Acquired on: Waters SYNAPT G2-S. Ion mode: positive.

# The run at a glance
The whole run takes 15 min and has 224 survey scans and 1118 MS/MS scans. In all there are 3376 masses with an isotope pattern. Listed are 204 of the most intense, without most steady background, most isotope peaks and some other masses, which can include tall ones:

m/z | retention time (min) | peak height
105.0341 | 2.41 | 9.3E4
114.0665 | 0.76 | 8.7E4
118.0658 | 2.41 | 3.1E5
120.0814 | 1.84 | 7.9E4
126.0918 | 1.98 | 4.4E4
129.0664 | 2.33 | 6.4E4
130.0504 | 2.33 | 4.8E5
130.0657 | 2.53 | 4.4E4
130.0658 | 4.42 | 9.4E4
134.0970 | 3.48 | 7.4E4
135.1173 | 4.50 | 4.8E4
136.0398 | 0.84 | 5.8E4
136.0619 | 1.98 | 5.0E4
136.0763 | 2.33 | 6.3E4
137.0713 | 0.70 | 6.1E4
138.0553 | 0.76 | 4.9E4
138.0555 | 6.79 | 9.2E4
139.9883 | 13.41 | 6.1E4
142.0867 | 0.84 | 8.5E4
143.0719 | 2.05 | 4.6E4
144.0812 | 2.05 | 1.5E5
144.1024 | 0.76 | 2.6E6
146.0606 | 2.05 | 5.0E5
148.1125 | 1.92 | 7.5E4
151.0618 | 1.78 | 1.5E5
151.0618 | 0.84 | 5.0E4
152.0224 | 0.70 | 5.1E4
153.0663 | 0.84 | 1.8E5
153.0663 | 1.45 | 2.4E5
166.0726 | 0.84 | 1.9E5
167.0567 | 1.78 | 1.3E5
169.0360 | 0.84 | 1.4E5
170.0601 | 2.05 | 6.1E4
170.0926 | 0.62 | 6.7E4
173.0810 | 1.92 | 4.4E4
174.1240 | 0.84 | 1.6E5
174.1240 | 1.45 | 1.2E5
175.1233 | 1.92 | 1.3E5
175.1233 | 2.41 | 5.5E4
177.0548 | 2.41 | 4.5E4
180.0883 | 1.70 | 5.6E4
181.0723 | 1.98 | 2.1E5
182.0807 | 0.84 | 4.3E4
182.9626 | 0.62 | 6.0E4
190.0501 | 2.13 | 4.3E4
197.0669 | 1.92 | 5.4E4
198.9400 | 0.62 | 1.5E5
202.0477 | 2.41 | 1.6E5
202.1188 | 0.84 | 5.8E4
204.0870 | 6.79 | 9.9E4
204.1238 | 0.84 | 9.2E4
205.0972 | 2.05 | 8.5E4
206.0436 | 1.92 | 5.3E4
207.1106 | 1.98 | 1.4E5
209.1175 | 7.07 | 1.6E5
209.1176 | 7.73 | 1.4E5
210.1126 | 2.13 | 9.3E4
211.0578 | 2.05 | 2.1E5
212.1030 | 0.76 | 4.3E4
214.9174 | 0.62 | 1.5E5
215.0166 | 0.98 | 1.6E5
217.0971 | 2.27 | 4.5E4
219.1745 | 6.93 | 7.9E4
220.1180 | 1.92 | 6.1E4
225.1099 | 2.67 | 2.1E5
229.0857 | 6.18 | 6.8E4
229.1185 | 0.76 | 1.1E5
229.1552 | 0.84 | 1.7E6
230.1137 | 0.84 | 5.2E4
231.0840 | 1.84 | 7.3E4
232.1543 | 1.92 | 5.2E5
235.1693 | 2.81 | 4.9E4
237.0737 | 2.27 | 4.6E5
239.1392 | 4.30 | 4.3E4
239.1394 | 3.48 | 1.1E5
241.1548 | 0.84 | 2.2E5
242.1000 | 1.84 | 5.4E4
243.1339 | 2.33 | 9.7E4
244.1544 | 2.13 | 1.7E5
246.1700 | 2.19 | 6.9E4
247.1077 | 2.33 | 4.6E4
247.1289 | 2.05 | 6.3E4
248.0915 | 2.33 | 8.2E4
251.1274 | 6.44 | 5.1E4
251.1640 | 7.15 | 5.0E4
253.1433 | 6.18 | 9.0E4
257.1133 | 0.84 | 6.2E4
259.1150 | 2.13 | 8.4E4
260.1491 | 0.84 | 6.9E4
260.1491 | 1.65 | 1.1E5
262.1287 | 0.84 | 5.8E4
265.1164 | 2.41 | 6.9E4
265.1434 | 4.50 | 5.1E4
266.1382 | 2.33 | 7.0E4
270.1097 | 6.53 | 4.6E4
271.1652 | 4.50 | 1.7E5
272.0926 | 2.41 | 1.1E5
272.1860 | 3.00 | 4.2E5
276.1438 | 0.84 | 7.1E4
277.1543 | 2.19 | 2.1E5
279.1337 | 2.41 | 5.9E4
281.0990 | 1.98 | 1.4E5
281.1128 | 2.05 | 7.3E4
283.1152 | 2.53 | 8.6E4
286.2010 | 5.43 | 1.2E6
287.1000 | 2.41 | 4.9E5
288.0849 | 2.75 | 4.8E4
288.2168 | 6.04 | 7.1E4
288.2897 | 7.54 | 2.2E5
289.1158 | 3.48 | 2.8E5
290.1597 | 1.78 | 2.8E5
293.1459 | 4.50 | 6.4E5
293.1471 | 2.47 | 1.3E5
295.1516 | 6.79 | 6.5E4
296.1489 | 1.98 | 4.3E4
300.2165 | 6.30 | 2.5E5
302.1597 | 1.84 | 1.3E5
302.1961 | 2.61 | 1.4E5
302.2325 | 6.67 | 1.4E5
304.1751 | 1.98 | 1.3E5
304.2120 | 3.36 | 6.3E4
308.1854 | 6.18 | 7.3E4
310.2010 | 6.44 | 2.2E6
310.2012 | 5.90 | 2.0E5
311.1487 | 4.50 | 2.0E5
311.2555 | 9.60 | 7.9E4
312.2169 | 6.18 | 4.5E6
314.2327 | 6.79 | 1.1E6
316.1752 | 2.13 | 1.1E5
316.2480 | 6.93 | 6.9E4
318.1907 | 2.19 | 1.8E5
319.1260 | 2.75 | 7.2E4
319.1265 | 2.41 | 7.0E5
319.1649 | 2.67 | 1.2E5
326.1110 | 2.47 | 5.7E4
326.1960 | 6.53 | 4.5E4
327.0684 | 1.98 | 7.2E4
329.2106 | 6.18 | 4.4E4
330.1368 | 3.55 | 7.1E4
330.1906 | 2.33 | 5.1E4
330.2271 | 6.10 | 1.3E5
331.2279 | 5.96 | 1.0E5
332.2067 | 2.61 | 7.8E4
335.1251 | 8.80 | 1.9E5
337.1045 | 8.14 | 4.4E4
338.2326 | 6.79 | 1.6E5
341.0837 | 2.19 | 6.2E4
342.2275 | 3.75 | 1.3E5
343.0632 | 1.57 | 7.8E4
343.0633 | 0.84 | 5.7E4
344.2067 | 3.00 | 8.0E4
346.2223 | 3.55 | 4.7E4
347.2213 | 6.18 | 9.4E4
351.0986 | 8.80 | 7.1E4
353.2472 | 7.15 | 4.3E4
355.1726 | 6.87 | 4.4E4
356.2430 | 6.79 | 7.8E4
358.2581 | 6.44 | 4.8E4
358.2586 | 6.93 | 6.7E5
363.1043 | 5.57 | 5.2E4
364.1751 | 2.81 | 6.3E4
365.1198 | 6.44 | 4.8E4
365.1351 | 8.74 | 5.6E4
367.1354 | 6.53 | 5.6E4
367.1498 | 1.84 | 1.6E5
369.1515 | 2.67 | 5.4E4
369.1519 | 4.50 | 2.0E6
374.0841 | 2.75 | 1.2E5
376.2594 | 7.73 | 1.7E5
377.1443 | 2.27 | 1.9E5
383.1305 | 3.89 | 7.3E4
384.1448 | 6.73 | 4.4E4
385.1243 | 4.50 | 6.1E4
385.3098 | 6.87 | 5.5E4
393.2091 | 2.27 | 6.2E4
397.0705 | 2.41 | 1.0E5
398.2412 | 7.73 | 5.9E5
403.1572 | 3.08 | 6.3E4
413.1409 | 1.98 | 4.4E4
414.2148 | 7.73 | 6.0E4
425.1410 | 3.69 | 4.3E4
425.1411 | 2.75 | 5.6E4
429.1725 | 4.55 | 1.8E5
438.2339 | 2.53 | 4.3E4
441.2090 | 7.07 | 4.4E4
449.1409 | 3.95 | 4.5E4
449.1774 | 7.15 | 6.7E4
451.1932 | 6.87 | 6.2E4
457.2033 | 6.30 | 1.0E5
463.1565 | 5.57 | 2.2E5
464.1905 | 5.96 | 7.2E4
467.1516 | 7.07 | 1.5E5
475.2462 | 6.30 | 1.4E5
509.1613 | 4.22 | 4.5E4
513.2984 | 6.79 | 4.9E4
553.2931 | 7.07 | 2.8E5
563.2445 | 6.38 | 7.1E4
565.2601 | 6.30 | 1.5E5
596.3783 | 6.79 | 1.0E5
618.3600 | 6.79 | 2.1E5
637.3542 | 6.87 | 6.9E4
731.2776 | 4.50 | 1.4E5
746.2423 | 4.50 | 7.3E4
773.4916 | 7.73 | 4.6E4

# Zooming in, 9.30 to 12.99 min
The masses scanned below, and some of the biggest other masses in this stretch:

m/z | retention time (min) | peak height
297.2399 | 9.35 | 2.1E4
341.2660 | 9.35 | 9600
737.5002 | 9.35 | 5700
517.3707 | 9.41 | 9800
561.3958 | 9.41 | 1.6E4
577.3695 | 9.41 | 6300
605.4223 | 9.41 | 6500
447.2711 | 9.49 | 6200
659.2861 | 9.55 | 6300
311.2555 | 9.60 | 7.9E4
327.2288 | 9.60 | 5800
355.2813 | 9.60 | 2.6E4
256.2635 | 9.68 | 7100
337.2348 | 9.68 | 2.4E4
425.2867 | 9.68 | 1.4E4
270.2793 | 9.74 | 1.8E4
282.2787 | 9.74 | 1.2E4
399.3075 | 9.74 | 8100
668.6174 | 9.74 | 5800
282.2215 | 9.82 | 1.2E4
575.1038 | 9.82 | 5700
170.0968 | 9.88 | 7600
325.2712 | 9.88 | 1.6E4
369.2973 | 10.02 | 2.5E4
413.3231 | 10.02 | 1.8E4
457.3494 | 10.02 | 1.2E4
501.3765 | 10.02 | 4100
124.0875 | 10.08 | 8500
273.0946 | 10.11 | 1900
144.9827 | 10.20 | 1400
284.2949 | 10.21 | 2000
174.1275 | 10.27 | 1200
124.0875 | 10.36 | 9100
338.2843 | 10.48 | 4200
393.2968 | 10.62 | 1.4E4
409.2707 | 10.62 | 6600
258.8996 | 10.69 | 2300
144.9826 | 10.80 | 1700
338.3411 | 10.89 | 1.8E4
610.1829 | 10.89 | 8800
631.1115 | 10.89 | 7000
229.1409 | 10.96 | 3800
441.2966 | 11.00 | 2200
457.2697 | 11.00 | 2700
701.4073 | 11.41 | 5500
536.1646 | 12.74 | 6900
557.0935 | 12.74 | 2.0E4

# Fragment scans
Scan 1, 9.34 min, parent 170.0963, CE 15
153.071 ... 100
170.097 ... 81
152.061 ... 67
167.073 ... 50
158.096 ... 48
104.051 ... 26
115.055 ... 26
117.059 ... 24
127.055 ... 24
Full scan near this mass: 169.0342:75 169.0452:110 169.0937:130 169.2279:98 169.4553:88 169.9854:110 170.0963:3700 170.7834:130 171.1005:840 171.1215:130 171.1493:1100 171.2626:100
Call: Ion formula C12H12N+; adduct and structure open.
Peak formulas, by exact mass:
115.055 C9H7+ loss of C3H5N
127.055 C10H7+ loss of C2H5N
153.071 C12H9+ loss of NH3
170.097 C12H12N+ precursor

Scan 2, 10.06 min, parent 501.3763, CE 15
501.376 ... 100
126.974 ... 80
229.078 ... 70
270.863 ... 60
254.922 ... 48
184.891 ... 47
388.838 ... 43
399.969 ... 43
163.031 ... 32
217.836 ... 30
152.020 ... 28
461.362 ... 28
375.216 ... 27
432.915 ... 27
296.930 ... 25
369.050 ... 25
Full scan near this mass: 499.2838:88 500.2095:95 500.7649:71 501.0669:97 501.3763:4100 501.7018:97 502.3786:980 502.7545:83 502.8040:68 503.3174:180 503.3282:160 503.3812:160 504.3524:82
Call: Ion formula probably C26H54NaO7+. This ion alone may not settle the call. Some main peaks are unassigned, so the spectrum may be mixed.

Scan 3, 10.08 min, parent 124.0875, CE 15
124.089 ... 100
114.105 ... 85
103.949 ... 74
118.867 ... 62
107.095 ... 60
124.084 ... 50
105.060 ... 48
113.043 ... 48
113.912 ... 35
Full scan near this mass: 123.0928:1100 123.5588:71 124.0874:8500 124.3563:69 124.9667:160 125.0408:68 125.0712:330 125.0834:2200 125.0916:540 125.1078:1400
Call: Ion formula probably C6H10N3+. A better scan would help confirm this. Some main peaks are unassigned, so the spectrum may be mixed.

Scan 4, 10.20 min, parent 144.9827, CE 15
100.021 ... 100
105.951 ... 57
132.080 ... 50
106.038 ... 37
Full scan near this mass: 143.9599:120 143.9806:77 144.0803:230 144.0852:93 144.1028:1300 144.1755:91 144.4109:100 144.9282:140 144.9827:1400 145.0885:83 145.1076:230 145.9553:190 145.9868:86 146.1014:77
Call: Ion formula probably C5H2N2NaS+. Some main peaks are unassigned, so the spectrum may be mixed. The spectrum may be mixed.

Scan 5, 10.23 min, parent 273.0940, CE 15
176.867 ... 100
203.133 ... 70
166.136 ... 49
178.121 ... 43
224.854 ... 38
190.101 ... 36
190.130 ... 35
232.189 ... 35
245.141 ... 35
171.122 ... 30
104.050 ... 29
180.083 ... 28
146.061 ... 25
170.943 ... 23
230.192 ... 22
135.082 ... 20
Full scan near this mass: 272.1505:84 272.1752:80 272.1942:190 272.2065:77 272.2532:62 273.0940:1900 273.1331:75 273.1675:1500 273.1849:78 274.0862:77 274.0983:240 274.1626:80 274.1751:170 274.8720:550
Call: By mass alone: 135.082 C9H11O+, 104.050 C7H6N+. The spectrum may be mixed.

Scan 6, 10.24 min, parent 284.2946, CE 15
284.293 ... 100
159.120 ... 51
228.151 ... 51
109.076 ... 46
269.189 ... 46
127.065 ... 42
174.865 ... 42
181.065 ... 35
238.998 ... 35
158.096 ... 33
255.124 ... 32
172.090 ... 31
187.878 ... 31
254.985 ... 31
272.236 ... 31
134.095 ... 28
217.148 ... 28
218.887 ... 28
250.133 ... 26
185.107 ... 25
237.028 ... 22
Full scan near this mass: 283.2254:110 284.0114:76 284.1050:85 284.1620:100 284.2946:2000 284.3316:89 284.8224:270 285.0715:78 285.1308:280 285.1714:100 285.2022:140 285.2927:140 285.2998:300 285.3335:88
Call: Ion formula probably C18H38NO+. A better scan would help confirm this. Some main peaks are unassigned, so the spectrum may be mixed.

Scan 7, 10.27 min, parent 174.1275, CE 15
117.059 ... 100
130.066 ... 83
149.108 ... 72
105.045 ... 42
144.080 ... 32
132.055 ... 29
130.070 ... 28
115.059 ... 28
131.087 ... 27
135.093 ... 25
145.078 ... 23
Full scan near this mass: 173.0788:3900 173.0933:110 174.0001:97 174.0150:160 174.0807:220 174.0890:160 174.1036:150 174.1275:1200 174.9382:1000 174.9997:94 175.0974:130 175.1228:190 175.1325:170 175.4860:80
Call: Ion formula probably C12H16N+. Some main peaks are unassigned, so the spectrum may be mixed. The spectrum may be mixed.

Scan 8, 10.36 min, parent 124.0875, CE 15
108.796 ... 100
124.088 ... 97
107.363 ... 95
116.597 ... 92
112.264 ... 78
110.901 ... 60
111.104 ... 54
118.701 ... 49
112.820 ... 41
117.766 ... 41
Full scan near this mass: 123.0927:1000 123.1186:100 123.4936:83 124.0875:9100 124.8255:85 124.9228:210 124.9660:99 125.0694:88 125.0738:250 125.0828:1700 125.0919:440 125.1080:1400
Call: Ion formula C6H10N3+; adduct and structure open. A better scan would help confirm this. Some main peaks are unassigned, so the spectrum may be mixed.

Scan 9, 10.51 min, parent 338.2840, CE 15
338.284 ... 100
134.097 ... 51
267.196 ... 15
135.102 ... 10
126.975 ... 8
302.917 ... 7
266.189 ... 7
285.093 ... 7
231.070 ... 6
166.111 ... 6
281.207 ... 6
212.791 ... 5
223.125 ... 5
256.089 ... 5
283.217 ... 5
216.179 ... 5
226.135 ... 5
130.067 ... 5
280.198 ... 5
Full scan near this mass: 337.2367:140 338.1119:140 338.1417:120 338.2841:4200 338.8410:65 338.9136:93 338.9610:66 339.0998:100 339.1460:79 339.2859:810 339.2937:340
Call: Ion formula probably C24H36N+. A better scan would help confirm this.
Structure candidates for C24H35N [M+H]+, most likely first:
4-butyl-N-[4-(2,4,4-trimethylpentan-2-yl)phenyl]aniline, CCCCc1ccc(Nc2ccc(C(C)(C)CC(C)(C)C)cc2)cc1 23%
none of these 77%
Peak formulas, by exact mass:
130.067 C9H8N+
134.097 C9H12N+
266.189 C19H24N+ loss of C5H12
338.284 C24H36N+ precursor

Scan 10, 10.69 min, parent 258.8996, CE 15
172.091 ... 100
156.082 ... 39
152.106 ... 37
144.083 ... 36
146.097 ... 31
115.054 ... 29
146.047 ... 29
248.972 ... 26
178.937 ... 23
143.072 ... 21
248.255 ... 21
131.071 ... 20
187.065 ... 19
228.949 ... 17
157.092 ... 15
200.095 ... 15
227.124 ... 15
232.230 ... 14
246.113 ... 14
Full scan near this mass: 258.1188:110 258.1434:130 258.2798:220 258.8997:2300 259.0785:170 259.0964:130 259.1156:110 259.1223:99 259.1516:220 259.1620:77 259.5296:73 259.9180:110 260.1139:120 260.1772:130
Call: No annotation. The spectrum may be mixed.

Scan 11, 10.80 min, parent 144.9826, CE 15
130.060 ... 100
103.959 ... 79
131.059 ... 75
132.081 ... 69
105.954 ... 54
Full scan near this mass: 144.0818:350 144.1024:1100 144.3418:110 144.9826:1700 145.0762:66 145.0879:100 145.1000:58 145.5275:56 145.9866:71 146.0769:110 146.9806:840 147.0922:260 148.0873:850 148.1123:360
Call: Ion formula probably C5H2N2NaS+. A better scan would help confirm this. Some main peaks are unassigned, so the spectrum may be mixed.

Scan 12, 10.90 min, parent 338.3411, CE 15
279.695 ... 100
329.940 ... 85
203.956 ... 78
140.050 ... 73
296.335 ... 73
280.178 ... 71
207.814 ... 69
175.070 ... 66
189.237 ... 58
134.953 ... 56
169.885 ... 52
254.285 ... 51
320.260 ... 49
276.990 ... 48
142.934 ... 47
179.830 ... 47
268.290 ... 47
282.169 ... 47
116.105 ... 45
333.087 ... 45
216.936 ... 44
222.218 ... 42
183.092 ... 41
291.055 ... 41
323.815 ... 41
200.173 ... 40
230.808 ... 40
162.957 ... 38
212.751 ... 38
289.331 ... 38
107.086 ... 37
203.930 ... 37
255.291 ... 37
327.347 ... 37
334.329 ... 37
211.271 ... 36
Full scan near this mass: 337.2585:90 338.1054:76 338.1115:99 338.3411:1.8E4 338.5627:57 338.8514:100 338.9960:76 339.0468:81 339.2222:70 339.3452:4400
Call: Ion formula probably C22H44NO+. A better scan would help confirm this. Some main peaks are unassigned, so the spectrum may be mixed.

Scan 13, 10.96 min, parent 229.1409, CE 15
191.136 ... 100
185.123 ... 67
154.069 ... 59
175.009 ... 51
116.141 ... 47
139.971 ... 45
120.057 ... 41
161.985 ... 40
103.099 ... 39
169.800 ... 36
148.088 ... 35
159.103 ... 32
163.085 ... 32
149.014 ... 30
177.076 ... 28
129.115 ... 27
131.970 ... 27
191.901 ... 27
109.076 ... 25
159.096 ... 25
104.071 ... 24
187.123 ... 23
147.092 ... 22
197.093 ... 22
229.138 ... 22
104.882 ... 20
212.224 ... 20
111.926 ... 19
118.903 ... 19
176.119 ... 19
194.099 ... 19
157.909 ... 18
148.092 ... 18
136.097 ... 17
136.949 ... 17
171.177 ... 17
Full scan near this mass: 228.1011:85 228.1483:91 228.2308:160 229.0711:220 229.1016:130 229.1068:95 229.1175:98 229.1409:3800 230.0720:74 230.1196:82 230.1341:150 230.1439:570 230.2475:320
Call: By mass alone: 136.097 C5H14NO3+, 103.099 C3H11N4+.

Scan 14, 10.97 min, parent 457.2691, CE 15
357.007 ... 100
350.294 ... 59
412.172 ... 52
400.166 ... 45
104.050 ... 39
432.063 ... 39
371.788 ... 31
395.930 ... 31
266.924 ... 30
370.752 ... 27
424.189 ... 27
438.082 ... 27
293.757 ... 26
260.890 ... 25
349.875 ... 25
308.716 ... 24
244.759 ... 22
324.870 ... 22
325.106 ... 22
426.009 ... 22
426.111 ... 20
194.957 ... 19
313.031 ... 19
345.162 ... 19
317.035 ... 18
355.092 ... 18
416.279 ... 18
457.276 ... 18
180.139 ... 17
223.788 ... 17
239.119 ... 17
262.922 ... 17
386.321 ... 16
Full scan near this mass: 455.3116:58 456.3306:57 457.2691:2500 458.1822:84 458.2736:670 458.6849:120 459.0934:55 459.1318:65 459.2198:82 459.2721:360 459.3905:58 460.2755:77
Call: Ion formula probably C26H42KO4+. This ion alone may not settle the call. Some main peaks are unassigned, so the spectrum may be mixed.

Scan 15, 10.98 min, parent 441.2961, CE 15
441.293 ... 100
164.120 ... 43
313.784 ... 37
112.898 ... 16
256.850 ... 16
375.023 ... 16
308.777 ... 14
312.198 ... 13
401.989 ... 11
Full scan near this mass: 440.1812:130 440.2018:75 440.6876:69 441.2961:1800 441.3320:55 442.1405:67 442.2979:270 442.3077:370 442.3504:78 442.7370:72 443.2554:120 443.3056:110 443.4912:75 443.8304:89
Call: Ion formula probably C26H42NaO4+. This ion alone may not settle the call.

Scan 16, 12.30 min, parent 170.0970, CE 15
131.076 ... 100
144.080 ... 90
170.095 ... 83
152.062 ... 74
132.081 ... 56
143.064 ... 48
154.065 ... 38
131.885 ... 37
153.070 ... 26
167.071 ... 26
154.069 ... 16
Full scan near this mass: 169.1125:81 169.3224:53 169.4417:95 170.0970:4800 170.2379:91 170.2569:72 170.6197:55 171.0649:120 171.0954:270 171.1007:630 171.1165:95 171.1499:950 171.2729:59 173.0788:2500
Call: Mass differences fit NH3 to 153.070.

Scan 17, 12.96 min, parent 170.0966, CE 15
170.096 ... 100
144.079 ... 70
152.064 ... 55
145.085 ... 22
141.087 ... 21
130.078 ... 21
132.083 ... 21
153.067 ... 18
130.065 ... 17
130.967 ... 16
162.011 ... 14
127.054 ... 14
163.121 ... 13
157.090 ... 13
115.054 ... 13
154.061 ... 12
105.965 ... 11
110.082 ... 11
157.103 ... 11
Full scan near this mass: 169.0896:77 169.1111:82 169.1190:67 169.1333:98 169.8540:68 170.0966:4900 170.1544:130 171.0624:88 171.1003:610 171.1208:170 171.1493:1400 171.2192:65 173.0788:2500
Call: Ion formula C12H12N+; adduct and structure open. A better scan would help confirm this.

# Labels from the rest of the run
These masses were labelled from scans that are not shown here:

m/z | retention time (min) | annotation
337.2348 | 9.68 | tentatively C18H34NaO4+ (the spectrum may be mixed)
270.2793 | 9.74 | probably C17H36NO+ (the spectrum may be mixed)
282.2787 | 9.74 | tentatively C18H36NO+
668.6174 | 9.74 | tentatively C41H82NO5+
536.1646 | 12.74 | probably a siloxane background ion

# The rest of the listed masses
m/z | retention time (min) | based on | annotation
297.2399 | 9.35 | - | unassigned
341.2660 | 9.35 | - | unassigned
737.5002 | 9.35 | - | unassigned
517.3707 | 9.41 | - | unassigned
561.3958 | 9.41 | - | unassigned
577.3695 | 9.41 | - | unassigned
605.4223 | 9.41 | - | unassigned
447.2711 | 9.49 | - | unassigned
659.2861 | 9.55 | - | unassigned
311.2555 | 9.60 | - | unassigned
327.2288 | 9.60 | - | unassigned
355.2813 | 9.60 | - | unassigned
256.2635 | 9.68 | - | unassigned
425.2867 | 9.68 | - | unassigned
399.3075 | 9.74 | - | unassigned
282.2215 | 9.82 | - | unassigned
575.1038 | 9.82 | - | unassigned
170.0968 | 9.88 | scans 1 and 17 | C12H12N+
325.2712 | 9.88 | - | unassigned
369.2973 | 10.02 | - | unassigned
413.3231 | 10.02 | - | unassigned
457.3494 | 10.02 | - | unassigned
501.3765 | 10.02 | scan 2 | tentatively C26H54NaO7+ (the spectrum may be mixed)
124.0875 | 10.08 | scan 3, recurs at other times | tentatively C6H10N3+ (the spectrum may be mixed) (perhaps background, or a peak's tail)
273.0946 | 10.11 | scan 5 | unassigned
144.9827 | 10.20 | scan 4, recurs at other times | tentatively C5H2N2NaS+ (the spectrum may be mixed) (perhaps background, or a peak's tail)
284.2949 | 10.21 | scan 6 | tentatively C18H38NO+ (the spectrum may be mixed)
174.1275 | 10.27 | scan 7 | tentatively C12H16N+ (the spectrum may be mixed)
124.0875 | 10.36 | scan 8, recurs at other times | probably C6H10N3+ (the spectrum may be mixed) (perhaps background, or a peak's tail)
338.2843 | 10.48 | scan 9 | tentatively C24H36N+
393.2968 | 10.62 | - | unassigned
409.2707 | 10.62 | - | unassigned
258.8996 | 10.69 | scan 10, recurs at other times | unassigned (perhaps background, or a peak's tail)
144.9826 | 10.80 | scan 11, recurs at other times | tentatively C5H2N2NaS+ (the spectrum may be mixed) (perhaps background, or a peak's tail)
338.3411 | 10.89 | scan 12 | tentatively C22H44NO+ (the spectrum may be mixed)
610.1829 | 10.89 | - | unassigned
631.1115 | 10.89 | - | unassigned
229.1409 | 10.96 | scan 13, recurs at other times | unassigned (perhaps background, or a peak's tail)
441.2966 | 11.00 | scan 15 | tentatively C26H42NaO4+
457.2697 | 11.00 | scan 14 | tentatively C26H42KO4+ (the spectrum may be mixed)
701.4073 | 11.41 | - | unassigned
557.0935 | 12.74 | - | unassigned